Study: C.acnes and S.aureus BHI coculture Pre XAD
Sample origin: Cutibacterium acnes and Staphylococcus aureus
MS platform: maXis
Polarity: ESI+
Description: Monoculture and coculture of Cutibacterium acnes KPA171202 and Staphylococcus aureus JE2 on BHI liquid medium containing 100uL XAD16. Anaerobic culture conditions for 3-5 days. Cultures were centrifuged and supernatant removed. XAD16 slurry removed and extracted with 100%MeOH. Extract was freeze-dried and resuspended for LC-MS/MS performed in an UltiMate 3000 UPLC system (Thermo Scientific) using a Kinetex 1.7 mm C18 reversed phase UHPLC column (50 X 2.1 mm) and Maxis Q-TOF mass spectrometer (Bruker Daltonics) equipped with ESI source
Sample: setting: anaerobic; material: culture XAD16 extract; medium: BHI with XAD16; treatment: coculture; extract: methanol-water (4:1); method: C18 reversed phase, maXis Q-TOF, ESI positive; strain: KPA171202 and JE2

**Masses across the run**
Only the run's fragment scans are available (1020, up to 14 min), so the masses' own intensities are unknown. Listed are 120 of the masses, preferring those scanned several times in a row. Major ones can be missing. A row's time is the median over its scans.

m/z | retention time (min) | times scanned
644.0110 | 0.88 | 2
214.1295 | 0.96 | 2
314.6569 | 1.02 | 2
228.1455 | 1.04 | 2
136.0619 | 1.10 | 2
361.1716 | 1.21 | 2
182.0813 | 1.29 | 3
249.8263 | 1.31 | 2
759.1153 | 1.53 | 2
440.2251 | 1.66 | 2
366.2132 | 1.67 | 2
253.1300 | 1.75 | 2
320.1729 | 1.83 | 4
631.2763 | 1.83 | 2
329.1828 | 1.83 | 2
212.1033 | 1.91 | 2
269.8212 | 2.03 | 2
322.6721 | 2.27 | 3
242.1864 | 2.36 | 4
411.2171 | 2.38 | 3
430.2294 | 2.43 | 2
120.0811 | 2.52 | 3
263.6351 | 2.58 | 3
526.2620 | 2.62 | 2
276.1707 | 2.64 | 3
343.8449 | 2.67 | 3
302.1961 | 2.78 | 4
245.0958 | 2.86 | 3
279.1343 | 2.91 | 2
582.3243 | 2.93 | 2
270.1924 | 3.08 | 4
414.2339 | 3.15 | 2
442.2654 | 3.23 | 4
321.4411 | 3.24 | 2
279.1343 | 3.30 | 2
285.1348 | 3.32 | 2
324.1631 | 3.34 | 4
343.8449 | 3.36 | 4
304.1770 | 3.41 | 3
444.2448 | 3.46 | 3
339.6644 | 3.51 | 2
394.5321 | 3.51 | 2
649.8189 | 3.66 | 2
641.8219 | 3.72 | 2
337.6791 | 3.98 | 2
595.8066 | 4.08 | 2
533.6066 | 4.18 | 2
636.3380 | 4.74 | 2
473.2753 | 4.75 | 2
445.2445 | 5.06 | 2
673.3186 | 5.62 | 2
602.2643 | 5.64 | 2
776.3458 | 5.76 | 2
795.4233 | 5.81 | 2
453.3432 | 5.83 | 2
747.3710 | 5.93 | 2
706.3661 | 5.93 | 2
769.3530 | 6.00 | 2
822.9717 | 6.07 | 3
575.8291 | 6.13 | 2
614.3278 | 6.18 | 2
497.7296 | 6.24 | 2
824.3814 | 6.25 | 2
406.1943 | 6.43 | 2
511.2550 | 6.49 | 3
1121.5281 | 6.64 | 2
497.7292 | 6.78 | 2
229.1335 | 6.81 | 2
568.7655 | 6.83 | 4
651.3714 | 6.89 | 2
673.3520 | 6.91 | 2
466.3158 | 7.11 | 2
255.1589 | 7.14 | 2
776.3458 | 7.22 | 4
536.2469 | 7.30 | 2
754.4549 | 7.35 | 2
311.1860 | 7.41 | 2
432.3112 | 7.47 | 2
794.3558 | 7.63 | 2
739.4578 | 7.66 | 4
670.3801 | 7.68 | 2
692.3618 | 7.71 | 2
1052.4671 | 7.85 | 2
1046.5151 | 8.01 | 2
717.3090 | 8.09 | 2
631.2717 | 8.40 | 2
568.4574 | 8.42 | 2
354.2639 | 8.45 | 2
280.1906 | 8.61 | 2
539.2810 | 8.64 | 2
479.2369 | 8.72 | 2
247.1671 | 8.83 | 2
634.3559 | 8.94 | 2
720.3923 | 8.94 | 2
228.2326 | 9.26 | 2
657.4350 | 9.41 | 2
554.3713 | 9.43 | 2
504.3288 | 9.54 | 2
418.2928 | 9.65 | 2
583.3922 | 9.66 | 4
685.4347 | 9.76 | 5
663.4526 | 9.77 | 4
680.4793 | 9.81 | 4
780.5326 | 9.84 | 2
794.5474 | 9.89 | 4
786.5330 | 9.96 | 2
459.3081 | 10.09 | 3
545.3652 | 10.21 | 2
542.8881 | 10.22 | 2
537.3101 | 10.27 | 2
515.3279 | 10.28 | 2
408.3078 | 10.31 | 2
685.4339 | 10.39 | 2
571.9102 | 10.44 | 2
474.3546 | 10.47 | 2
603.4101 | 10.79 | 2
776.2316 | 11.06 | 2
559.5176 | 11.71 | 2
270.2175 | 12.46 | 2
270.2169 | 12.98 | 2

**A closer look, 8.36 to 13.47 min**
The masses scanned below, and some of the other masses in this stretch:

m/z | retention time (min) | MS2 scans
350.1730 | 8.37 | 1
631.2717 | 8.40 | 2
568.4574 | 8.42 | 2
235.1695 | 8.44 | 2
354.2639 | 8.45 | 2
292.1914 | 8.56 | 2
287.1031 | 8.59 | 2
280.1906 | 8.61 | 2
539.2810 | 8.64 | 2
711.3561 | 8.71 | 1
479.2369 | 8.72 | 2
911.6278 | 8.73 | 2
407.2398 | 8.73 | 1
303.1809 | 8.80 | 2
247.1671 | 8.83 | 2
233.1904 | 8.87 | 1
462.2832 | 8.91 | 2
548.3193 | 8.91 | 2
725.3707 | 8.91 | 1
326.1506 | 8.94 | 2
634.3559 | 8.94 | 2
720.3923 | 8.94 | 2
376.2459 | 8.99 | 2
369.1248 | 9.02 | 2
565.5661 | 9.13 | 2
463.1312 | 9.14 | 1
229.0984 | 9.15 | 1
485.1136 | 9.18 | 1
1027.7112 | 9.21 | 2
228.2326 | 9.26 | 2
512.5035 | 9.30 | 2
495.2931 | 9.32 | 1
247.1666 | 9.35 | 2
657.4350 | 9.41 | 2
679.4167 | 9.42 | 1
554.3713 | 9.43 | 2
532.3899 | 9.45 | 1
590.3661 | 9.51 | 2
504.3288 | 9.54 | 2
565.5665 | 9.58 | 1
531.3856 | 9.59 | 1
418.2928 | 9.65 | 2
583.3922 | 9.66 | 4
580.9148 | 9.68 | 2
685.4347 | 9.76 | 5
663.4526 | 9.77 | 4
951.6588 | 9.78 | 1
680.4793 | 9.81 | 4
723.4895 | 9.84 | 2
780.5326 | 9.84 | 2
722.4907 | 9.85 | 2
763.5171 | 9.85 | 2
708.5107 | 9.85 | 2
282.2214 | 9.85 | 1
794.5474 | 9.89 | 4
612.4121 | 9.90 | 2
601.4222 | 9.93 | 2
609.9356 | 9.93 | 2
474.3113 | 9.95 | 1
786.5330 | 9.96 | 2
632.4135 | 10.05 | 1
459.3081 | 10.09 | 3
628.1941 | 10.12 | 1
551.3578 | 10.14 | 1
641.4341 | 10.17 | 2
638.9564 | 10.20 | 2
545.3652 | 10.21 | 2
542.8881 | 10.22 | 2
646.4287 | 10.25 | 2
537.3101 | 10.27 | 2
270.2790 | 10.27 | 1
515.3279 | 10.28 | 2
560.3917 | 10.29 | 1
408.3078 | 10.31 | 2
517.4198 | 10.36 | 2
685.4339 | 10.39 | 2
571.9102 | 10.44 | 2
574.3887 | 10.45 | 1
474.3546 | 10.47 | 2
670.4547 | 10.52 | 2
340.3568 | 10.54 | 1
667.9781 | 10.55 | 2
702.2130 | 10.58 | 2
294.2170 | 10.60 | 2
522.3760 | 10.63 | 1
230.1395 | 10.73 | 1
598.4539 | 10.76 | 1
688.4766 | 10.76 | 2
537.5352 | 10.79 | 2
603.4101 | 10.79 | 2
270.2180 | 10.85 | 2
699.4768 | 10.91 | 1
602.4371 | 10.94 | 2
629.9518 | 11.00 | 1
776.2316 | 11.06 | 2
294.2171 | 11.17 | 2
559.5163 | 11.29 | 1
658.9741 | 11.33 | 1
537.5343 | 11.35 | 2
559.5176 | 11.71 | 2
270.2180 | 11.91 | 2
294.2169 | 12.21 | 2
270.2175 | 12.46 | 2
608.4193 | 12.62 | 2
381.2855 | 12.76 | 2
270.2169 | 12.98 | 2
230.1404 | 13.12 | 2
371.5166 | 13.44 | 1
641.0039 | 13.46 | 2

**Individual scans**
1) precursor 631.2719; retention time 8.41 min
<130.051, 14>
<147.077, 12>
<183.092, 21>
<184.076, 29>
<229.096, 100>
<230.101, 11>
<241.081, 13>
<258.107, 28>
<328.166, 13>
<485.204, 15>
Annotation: Small ions: 130.051 C5H8NO3+.

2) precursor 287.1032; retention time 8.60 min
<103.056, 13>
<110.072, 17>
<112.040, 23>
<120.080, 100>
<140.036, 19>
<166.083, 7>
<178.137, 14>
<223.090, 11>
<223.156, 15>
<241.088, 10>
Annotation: Ion C15H15N2O4+, likely [M+H]+ of C15H14N2O4; structure open. A better scan would help confirm this.
Annotated peaks:
120.080 = C8H10N+
112.040 = C5H6NO2+

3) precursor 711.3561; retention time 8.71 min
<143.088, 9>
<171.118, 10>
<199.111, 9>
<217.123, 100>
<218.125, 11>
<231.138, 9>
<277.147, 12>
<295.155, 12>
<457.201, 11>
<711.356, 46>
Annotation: Small ions: 171.118 C13H15+.

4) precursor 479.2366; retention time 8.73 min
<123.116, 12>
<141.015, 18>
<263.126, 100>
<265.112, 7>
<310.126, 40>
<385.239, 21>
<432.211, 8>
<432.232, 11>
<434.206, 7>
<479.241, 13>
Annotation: Tentative composition C22H36N2NaO8+.
Annotated peaks:
479.241 = C22H36N2NaO8+ precursor
310.126 = C13H21NNaO6+
263.126 = C13H20NaO4+
123.116 = C9H15+

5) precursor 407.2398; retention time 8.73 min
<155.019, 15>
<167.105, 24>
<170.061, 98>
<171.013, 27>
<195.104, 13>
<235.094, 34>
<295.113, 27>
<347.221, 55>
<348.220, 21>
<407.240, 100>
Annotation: Tentative composition C21H36NaO6+.

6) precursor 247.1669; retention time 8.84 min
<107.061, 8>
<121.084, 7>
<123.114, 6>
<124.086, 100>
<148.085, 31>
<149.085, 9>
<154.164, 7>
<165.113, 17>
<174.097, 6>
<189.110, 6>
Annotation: Tentative composition C12H19N6+. This ion alone may not settle the call.
Annotated peaks:
165.113 = C8H13N4+
124.086 = C6H10N3+

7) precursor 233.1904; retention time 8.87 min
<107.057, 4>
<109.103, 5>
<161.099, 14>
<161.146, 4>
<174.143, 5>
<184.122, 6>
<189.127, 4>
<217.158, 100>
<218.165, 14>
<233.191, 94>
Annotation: Ion C16H25O+, likely [M+H]+ of C16H24O; structure open. A better scan would help confirm this.
Annotated peaks:
233.191 = C16H25O+ precursor
217.158 = C15H21O+
189.127 = C13H17O+

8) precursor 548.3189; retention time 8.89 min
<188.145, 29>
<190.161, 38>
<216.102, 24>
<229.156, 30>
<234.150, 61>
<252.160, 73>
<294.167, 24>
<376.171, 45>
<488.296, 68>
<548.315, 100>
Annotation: No confident match or formula.

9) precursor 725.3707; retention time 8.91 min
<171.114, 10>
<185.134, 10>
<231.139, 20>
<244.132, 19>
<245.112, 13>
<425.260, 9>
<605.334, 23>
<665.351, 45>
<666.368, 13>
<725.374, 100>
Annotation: Mass differences fit C2H4O2 to 665.351.

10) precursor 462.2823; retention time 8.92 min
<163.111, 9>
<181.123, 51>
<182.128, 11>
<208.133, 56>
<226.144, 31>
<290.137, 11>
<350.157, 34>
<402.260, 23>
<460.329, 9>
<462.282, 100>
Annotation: Tentative composition C24H41NNaO6+.
Annotated peaks:
462.282 = C24H41NNaO6+ precursor
402.260 = C22H37NNaO4+
350.157 = C16H25NNaO6+
290.137 = C14H21NNaO4+
226.144 = C12H20NO3+
208.133 = C12H18NO2+
181.123 = C11H17O2+

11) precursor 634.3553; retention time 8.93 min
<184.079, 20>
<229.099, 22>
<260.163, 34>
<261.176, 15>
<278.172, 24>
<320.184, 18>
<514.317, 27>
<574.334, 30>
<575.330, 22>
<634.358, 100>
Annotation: Mass differences fit C2H4O2 to 574.334.

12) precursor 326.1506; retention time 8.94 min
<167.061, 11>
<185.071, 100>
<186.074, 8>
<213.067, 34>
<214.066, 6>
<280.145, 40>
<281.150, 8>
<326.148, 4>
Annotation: [M+H]+ of C18H19N3O3; a weak lead is CC(C)CC(NC(=O)c1cc2c(cn1)[nH]c1ccccc12)C(=O)O or something close to it. Likely class: Carboxylic acids and derivatives.
Annotated peaks:
326.148 = C18H20N3O3+ precursor
280.145 = C17H18N3O+
213.067 = C12H9N2O2+
185.071 = C11H9N2O+
167.061 = C11H7N2+

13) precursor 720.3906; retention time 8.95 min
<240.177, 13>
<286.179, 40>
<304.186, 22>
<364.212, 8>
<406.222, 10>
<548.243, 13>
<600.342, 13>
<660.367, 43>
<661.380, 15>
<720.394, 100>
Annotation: Unknown.

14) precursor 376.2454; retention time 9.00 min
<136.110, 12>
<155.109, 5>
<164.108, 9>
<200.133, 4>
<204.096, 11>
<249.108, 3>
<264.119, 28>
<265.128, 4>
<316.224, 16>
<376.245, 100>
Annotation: Tentative composition C20H35NNaO4+. A better scan would help confirm this.
Annotated peaks:
376.245 = C20H35NNaO4+ precursor
316.224 = C18H31NNaO2+
264.119 = C12H19NNaO4+
164.108 = C10H14NO+
136.110 = C7H15NNa+

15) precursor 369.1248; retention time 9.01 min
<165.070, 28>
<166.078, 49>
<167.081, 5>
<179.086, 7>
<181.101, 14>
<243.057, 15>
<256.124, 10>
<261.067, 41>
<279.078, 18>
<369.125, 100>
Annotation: Ion C21H22O4P+, likely [M+H]+ of C21H21O4P; structure open.
Candidates for C21H21O4P [M+H]+, with the chance of each:
Tri-o-tolyl phosphate, Cc1ccccc1OP(=O)(Oc1ccccc1C)Oc1ccccc1C (0.21)
Tris(4-methylphenyl) phosphate, Cc1ccc(OP(=O)(Oc2ccc(C)cc2)Oc2ccc(C)cc2)cc1 (0.15)
Tri-m-Tolyl Phosphate, Cc1cccc(OP(=O)(Oc2cccc(C)c2)Oc2cccc(C)c2)c1 (0.11)
Cc1ccc(OP(=O)(Oc2cccc(C)c2)Oc2cccc(C)c2)cc1 (0.03)
other (0.50)
Annotated peaks:
369.125 = C21H22O4P+ precursor
279.078 = C14H16O4P+
261.067 = C14H14O3P+
256.124 = C20H16+•
181.101 = C14H13+
179.086 = C14H11+
166.078 = C13H10+•
165.070 = C13H9+

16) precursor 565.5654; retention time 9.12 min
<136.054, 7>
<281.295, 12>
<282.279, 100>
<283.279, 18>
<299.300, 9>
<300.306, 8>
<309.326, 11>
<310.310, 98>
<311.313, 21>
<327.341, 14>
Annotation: [M+H]+ of C36H72N2O2; a weak lead is N-[2-(hexadecanoylamino)ethyl]octadecanamide, CCCCCCCCCCCCCCCCCC(=O)NCCNC(=O)CCCCCCCCCCCCCCC or something close to it. A better scan would help confirm this.
Annotated peaks:
310.310 = C20H40NO+
309.326 = C20H41N2+
282.279 = C18H36NO+
281.295 = C18H37N2+

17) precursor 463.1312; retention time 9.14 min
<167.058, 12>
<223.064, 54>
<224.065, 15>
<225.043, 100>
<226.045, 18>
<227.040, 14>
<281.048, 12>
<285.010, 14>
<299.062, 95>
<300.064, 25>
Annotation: Not annotated.

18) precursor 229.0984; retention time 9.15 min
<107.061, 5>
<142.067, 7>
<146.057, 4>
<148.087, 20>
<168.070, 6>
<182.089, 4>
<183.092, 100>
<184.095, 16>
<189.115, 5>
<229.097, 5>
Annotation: Tentative composition C13H13N2O2+. The call may need more than this one scan.
Candidates for C13H12N2O2 [M+H]+, with the chance of each:
CC1=NC(C(=O)O)Cc2c1[nH]c1ccccc21 (0.38)
other (0.62)
Annotated peaks:
229.097 = C13H13N2O2+ precursor
183.092 = C12H11N2+
148.087 = C10H12O+•
107.061 = C6H7N2+

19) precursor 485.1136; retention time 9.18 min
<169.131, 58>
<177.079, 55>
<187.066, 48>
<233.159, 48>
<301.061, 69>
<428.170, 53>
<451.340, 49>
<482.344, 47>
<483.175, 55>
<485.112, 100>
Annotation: Tentative composition C23H21F3N2NaO3S+. This ion alone may not settle the call.

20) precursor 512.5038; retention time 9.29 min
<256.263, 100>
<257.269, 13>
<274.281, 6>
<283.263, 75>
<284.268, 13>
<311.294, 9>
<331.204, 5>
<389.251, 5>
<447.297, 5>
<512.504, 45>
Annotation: Ion formula C32H66NO3+; adduct and structure open. A better scan would help confirm this.
Annotated peaks:
512.504 = C32H66NO3+ precursor
311.294 = C20H39O2+
283.263 = C18H35O2+
256.263 = C16H34NO+

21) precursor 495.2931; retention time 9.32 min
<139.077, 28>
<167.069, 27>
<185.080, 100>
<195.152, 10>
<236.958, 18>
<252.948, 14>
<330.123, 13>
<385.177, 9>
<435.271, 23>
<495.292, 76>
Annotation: Mass differences fit C2H4O2 to 435.271.

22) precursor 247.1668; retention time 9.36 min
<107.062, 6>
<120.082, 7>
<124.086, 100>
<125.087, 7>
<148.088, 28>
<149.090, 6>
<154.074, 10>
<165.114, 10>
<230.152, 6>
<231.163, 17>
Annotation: Ion formula C12H19N6+; adduct and structure open. A better scan would help confirm this.
Annotated peaks:
165.114 = C8H13N4+
124.086 = C6H10N3+

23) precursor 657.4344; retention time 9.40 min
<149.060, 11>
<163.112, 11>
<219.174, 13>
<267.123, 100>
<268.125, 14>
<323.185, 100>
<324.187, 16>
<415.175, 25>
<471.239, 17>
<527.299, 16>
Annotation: Tentatively CC(C)(C)c1cc(CCC(=O)OCC(CO)(CO)COC(=O)CCc2cc(C(C)(C)C)c(O)c(C(C)(C)C)c2)cc(C(C)(C)C)c1O (C39H60O8, [M+H]+). Likely class: Benzene and substituted derivatives.
Candidates for C39H60O8 [M+H]+, with the chance of each:
CC(C)(C)c1cc(CCC(=O)OCC(CO)(CO)COC(=O)CCc2cc(C(C)(C)C)c(O)c(C(C)(C)C)c2)cc(C(C)(C)C)c1O (0.65)
CC(C)(C)c1cc(CCC(=O)OCC(C)(COC(=O)CCc2cc(C(C)(C)C)c(O)c(C(C)(C)C)c2)C(O)O)cc(C(C)(C)C)c1O (0.07)
other (0.28)
Annotated peaks:
527.299 = C31H43O7+
471.239 = C27H35O7+
415.175 = C23H27O7+
323.185 = C18H27O5+
267.123 = C14H19O5+
219.174 = C15H23O+
163.112 = C11H15O+
149.060 = C9H9O2+

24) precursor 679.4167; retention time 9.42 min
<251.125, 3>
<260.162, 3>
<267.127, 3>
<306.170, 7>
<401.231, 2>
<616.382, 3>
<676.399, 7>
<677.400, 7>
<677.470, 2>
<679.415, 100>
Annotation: Appears at about the same time as scan 23, and the two masses fit one molecule, C39H60O8, as [M+H]+ there and [M+Na]+ here. The ion is then C39H60NaO8+.

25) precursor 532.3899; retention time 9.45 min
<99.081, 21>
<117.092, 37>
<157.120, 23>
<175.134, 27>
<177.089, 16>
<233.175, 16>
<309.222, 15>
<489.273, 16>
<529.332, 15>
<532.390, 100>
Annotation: Small ions: 117.092 C6H13O2+, 99.081 C6H11O+.

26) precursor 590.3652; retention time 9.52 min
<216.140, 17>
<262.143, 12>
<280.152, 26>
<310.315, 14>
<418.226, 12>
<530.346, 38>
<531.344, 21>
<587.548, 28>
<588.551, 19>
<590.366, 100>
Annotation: Mass differences fit C2H4O2 to 530.346.

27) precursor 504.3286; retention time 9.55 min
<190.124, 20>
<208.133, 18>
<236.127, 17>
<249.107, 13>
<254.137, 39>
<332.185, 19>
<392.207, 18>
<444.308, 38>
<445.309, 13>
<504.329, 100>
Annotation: Tentative composition C27H47NNaO6+. A better scan would help confirm this.
Annotated peaks:
504.329 = C27H47NNaO6+ precursor
444.308 = C25H43NNaO4+
332.185 = C17H27NNaO4+
254.137 = C11H21NNaO4+
236.127 = C13H18NO3+
208.133 = C12H18NO2+

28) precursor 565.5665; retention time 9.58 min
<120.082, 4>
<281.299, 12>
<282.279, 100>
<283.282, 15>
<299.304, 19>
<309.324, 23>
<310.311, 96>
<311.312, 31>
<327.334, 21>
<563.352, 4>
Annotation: Likely N-[2-(hexadecanoylamino)ethyl]octadecanamide, CCCCCCCCCCCCCCCCCC(=O)NCCNC(=O)CCCCCCCCCCCCCCC or a close isomer (C36H72N2O2, [M+H]+). Likely class: Fatty Acyls. A better scan would help confirm this.
Annotated peaks:
310.311 = C20H40NO+
282.279 = C18H36NO+

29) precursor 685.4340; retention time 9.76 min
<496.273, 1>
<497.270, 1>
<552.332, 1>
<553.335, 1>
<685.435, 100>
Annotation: Tentative composition C42H63NaO4P+. This ion alone may not settle the call.

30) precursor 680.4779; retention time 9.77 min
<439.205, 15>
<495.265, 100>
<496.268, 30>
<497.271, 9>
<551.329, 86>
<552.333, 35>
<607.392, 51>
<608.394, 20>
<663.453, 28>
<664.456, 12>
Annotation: Likely Tris(2,4-di-tert-butylphenyl)phosphate, CC(C)(C)c1ccc(OP(=O)(Oc2ccc(C(C)(C)C)cc2C(C)(C)C)Oc2ccc(C(C)(C)C)cc2C(C)(C)C)c(C(C)(C)C)c1 (C42H63O4P, [M+NH4]+).
Candidates for C42H63O4P [M+NH4]+, with the chance of each:
Tris(2,4-di-tert-butylphenyl)phosphate, CC(C)(C)c1ccc(OP(=O)(Oc2ccc(C(C)(C)C)cc2C(C)(C)C)Oc2ccc(C(C)(C)C)cc2C(C)(C)C)c(C(C)(C)C)c1 (0.80)
other (0.20)
Annotated peaks:
663.453 = C42H64O4P+
607.392 = C38H56O4P+
551.329 = C34H48O4P+
495.265 = C30H40O4P+
439.205 = C26H32O4P+

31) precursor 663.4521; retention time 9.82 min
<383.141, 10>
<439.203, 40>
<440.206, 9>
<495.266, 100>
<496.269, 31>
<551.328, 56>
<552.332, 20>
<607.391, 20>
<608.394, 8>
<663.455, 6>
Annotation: Comes out with scan 30, and the two masses fit one molecule, C42H63O4P, as [M+NH4]+ there and [M+H]+ here. Neutral formula C42H63O4P ([M+H]+); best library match Tris(2,4-di-tert-butylphenyl)phosphate, SMILES CC(C)(C)c1ccc(OP(=O)(Oc2ccc(C(C)(C)C)cc2C(C)(C)C)Oc2ccc(C(C)(C)C)cc2C(C)(C)C)c(C(C)(C)C)c1.
Annotated peaks:
663.455 = C42H64O4P+ precursor
607.391 = C38H56O4P+
551.328 = C34H48O4P+
495.266 = C30H40O4P+
439.203 = C26H32O4P+
383.141 = C22H24O4P+

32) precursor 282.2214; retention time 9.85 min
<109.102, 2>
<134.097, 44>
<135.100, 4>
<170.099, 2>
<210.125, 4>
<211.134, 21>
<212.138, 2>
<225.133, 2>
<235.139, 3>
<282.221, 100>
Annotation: Ion C20H28N+, likely [M+H]+ of C20H27N; structure open. A better scan would help confirm this.
Candidates for C20H27N [M+H]+, with the chance of each:
N-phenyl-4-(2,4,4-trimethylpentan-2-yl)aniline, CC(C)(C)CC(C)(C)c1ccc(Nc2ccccc2)cc1 (0.29)
DBDPA, CC(C)(C)c1ccc(Nc2ccc(C(C)(C)C)cc2)cc1 (0.03)
other (0.68)
Annotated peaks:
282.221 = C20H28N+ precursor
134.097 = C9H12N+
109.102 = C8H13+

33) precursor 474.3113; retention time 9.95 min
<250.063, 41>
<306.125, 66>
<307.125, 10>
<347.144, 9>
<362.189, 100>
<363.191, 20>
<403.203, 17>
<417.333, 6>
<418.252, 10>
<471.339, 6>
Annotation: Tentative composition C28H45NO3P+. A better scan would help confirm this.
Candidates for C28H44NO3P [M+H]+, with the chance of each:
CC(C)(C)c1ccc(OP(N)(=O)Oc2ccc(C(C)(C)C)cc2C(C)(C)C)c(C(C)(C)C)c1 (in silico) (0.11)
other (0.89)
Annotated peaks:
418.252 = C24H37NO3P+
362.189 = C20H29NO3P+
306.125 = C16H21NO3P+
250.063 = C12H13NO3P+

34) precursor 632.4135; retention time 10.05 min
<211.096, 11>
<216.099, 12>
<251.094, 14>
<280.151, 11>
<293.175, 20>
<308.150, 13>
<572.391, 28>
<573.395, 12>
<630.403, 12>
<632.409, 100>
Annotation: Unknown.

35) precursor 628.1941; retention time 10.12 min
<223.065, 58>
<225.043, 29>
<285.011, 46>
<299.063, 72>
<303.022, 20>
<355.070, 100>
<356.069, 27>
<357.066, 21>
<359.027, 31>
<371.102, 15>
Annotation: Likely siloxane background ion.

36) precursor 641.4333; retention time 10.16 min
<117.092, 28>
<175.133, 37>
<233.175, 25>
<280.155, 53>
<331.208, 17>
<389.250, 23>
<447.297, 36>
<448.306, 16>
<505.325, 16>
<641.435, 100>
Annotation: Small ions: 117.092 C6H13O2+.

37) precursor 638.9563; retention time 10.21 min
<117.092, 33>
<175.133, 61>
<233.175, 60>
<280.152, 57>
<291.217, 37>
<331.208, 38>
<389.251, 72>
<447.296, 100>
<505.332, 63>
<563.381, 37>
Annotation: Small ions: 117.092 C6H13O2+.

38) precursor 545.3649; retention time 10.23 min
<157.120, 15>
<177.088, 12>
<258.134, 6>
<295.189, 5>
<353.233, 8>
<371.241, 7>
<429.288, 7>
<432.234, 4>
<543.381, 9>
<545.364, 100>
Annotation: Tentative composition C27H54NaO9+. This ion alone may not settle the call.

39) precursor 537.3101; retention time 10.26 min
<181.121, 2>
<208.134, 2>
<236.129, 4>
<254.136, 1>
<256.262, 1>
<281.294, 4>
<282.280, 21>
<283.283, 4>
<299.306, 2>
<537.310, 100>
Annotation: Tentative composition C31H47NaO4P+. This ion alone may not settle the call.

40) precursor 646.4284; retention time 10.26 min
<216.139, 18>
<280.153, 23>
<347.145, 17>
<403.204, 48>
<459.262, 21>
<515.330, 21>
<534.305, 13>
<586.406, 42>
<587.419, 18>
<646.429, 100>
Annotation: Ion C35H61NNaO8+, likely [M+Na]+ of C35H61NO8; structure open. A better scan would help confirm this.
Annotated peaks:
646.429 = C35H61NNaO8+ precursor
586.406 = C33H57NNaO6+
534.305 = C27H45NNaO8+
216.139 = C14H18NO+

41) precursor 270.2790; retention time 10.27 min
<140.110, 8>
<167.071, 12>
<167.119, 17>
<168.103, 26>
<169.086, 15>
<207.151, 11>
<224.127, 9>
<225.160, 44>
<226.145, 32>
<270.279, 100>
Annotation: Tentative composition C17H36NO+. Much of the strong signal is not assigned to this ion.

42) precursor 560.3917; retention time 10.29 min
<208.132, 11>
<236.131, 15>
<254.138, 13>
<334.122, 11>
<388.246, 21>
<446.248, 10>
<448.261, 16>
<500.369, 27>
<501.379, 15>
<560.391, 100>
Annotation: Ion C31H55NNaO6+, likely [M+Na]+ of C31H55NO6; structure open.
Annotated peaks:
560.391 = C31H55NNaO6+ precursor
500.369 = C29H51NNaO4+
388.246 = C21H35NNaO4+
208.132 = C12H18NO2+

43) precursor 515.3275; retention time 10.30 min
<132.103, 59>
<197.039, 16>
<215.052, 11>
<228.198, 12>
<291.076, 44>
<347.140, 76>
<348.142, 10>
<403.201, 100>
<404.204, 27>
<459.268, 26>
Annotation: Small ions: 132.103 C6H14NO2+. Formula candidates: C33H43N2O3+, score 0.08.

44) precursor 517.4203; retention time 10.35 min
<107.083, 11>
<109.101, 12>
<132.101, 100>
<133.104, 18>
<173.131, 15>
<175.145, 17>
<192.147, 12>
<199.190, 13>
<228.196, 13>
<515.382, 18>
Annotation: Tentative composition C28H57N2O6+.
Candidates for C28H56N2O6 [M+H]+, with the chance of each:
CCCCCCCCCCC1COCCN2CCOCCOCCN(CCOCCOCC2)CCO1 (0.21)
other (0.79)
Annotated peaks:
228.196 = C13H26NO2+
132.101 = C6H14NO2+
109.101 = C8H13+

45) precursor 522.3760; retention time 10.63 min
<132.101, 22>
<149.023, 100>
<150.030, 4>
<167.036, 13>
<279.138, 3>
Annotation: Tentative composition C30H52NO6+.
Annotated peaks:
149.023 = C8H5O3+
132.101 = C6H14NO2+

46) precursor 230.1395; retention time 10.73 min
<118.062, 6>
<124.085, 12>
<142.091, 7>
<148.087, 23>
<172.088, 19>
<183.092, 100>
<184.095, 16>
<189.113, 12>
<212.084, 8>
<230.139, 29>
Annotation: Tentative composition C12H16N5+. A better scan would help confirm this.

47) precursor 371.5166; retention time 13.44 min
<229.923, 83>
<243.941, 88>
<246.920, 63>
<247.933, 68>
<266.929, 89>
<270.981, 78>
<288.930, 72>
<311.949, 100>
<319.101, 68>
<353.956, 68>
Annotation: Likely inorganic or metal-containing ion.

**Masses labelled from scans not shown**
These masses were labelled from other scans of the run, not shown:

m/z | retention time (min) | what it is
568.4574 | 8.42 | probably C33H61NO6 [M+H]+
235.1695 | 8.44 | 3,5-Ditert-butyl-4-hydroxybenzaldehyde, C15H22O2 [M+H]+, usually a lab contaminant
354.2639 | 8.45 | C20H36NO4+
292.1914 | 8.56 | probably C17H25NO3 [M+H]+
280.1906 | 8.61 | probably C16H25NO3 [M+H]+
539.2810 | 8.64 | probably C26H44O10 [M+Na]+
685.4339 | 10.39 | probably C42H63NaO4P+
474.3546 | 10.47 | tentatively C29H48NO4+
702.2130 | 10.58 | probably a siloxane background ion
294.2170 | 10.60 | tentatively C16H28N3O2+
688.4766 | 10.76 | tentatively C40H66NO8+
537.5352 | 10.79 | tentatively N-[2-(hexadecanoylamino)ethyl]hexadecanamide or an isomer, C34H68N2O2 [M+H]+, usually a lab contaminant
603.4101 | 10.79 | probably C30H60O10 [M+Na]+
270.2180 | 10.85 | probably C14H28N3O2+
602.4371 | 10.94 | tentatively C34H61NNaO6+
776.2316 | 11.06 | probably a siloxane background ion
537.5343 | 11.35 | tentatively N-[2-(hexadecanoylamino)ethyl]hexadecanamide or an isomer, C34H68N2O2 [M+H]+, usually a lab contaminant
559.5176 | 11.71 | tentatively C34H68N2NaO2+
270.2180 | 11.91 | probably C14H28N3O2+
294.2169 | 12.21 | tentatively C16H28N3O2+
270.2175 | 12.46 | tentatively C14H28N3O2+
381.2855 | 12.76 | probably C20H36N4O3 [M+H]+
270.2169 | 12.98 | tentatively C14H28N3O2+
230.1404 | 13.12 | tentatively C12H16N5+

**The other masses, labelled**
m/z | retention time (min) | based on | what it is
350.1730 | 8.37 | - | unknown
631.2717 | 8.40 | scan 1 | unknown
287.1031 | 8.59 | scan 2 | probably C15H14N2O4 [M+H]+
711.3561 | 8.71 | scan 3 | unknown
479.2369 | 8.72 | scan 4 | tentatively C22H36N2NaO8+
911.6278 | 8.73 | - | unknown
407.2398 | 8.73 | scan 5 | tentatively C21H36NaO6+
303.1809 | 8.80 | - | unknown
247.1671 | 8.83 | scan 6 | tentatively C12H19N6+
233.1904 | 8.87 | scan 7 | probably C16H24O [M+H]+
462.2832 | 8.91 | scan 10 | tentatively C24H41NNaO6+
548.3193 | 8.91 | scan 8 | unknown
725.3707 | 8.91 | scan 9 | unknown
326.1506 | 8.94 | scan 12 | tentatively CC(C)CC(NC(=O)c1cc2c(cn1)[nH]c1ccccc12)C(=O)O or an isomer, C18H19N3O3 [M+H]+
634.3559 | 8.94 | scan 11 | unknown
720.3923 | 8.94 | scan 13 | unknown
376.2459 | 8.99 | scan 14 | tentatively C20H35NNaO4+
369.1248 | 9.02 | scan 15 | probably C21H21O4P [M+H]+
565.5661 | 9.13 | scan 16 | tentatively N-[2-(hexadecanoylamino)ethyl]octadecanamide or an isomer, C36H72N2O2 [M+H]+, usually a lab contaminant
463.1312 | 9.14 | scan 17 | unknown
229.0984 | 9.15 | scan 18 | tentatively C13H13N2O2+
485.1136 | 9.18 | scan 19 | tentatively C23H21F3N2NaO3S+
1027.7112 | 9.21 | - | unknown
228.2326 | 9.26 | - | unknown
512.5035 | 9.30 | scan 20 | probably C32H66NO3+
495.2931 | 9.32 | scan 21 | unknown
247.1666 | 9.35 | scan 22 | probably C12H19N6+
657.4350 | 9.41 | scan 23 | tentatively CC(C)(C)c1cc(CCC(=O)OCC(CO)(CO)COC(=O)CCc2cc(C(C)(C)C)c(O)c(C(C)(C)C)c2)cc(C(C)(C)C)c1O, C39H60O8 [M+H]+, usually a lab contaminant
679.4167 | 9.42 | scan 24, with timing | probably [M+Na]+ of the molecule that gives 657.4350 (C39H60O8), usually a lab contaminant
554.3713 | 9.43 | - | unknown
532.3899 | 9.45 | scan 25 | unknown
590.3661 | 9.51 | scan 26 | unknown
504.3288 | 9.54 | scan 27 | tentatively C27H47NNaO6+
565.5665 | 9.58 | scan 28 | likely N-[2-(hexadecanoylamino)ethyl]octadecanamide or an isomer, C36H72N2O2 [M+H]+, usually a lab contaminant
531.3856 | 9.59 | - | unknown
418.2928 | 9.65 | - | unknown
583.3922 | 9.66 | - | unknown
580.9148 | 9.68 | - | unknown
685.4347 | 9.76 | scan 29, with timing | probably [M+Na]+ of the molecule that gives 663.4526 (putatively Tris(2,4-di-tert-butylphenyl)phosphate), usually a lab contaminant
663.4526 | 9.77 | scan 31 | putatively Tris(2,4-di-tert-butylphenyl)phosphate, C42H63O4P [M+H]+, usually a lab contaminant
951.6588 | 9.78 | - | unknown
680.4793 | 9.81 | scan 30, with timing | probably [M+NH4]+ of the molecule that gives 663.4526 (putatively Tris(2,4-di-tert-butylphenyl)phosphate), usually a lab contaminant
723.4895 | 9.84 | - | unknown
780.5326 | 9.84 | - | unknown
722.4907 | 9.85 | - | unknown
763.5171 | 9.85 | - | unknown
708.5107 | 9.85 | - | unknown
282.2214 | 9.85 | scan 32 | probably C20H27N [M+H]+
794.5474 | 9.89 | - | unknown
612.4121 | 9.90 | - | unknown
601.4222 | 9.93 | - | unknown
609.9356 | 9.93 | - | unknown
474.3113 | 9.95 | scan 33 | tentatively C28H45NO3P+
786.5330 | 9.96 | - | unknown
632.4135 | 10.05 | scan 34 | unknown
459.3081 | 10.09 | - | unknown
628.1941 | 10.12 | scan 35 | probably a siloxane background ion
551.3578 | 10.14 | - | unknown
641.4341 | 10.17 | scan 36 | unknown
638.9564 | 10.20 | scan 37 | unknown
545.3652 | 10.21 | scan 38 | tentatively C27H54NaO9+
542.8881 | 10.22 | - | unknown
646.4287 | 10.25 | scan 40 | probably C35H61NO8 [M+Na]+
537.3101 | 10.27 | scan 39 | tentatively C31H47NaO4P+
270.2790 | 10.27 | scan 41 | tentatively C17H36NO+ (the spectrum may be mixed)
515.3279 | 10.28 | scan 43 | unknown
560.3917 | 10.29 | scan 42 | probably C31H55NO6 [M+Na]+
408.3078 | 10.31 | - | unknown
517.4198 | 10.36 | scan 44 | tentatively C28H57N2O6+
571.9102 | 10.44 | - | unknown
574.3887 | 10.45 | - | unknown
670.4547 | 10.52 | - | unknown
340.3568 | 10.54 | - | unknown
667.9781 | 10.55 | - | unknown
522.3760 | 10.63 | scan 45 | tentatively C30H52NO6+
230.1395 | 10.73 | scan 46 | tentatively C12H16N5+
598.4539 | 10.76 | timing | probably [M+NH4]+ of the molecule that gives 603.4101 (C30H60O10)
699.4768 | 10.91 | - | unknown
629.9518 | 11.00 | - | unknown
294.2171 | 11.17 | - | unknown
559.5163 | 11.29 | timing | probably [M+Na]+ of the molecule that gives 537.5343 (tentatively N-[2-(hexadecanoylamino)ethyl]hexadecanamide or an isomer), usually a lab contaminant
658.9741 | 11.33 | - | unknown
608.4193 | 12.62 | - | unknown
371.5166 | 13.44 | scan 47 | probably an inorganic or metal-containing ion
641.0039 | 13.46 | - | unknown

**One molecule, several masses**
- At 9.41 min, 2 masses probably come from one molecule, tentatively CC(C)(C)c1cc(CCC(=O)OCC(CO)(CO)COC(=O)CCc2cc(C(C)(C)C)c(O)c(C(C)(C)C)c2)cc(C(C)(C)C)c1O (C39H60O8), usually a lab contaminant: 657.4350 [M+H]+ and 679.4167 [M+Na]+.
- At 9.77 min, 3 masses probably come from one molecule, putatively Tris(2,4-di-tert-butylphenyl)phosphate (C42H63O4P), usually a lab contaminant: 663.4526 [M+H]+, 685.4347 [M+Na]+ and 680.4793 [M+NH4]+.
- At 10.79 min, 2 masses probably come from one molecule, C30H60O10: 603.4101 [M+Na]+ and 598.4539 [M+NH4]+.
- At 11.35 min, 2 masses probably come from one molecule, tentatively N-[2-(hexadecanoylamino)ethyl]hexadecanamide or an isomer (C34H68N2O2), usually a lab contaminant: 537.5343 [M+H]+ and 559.5163 [M+Na]+.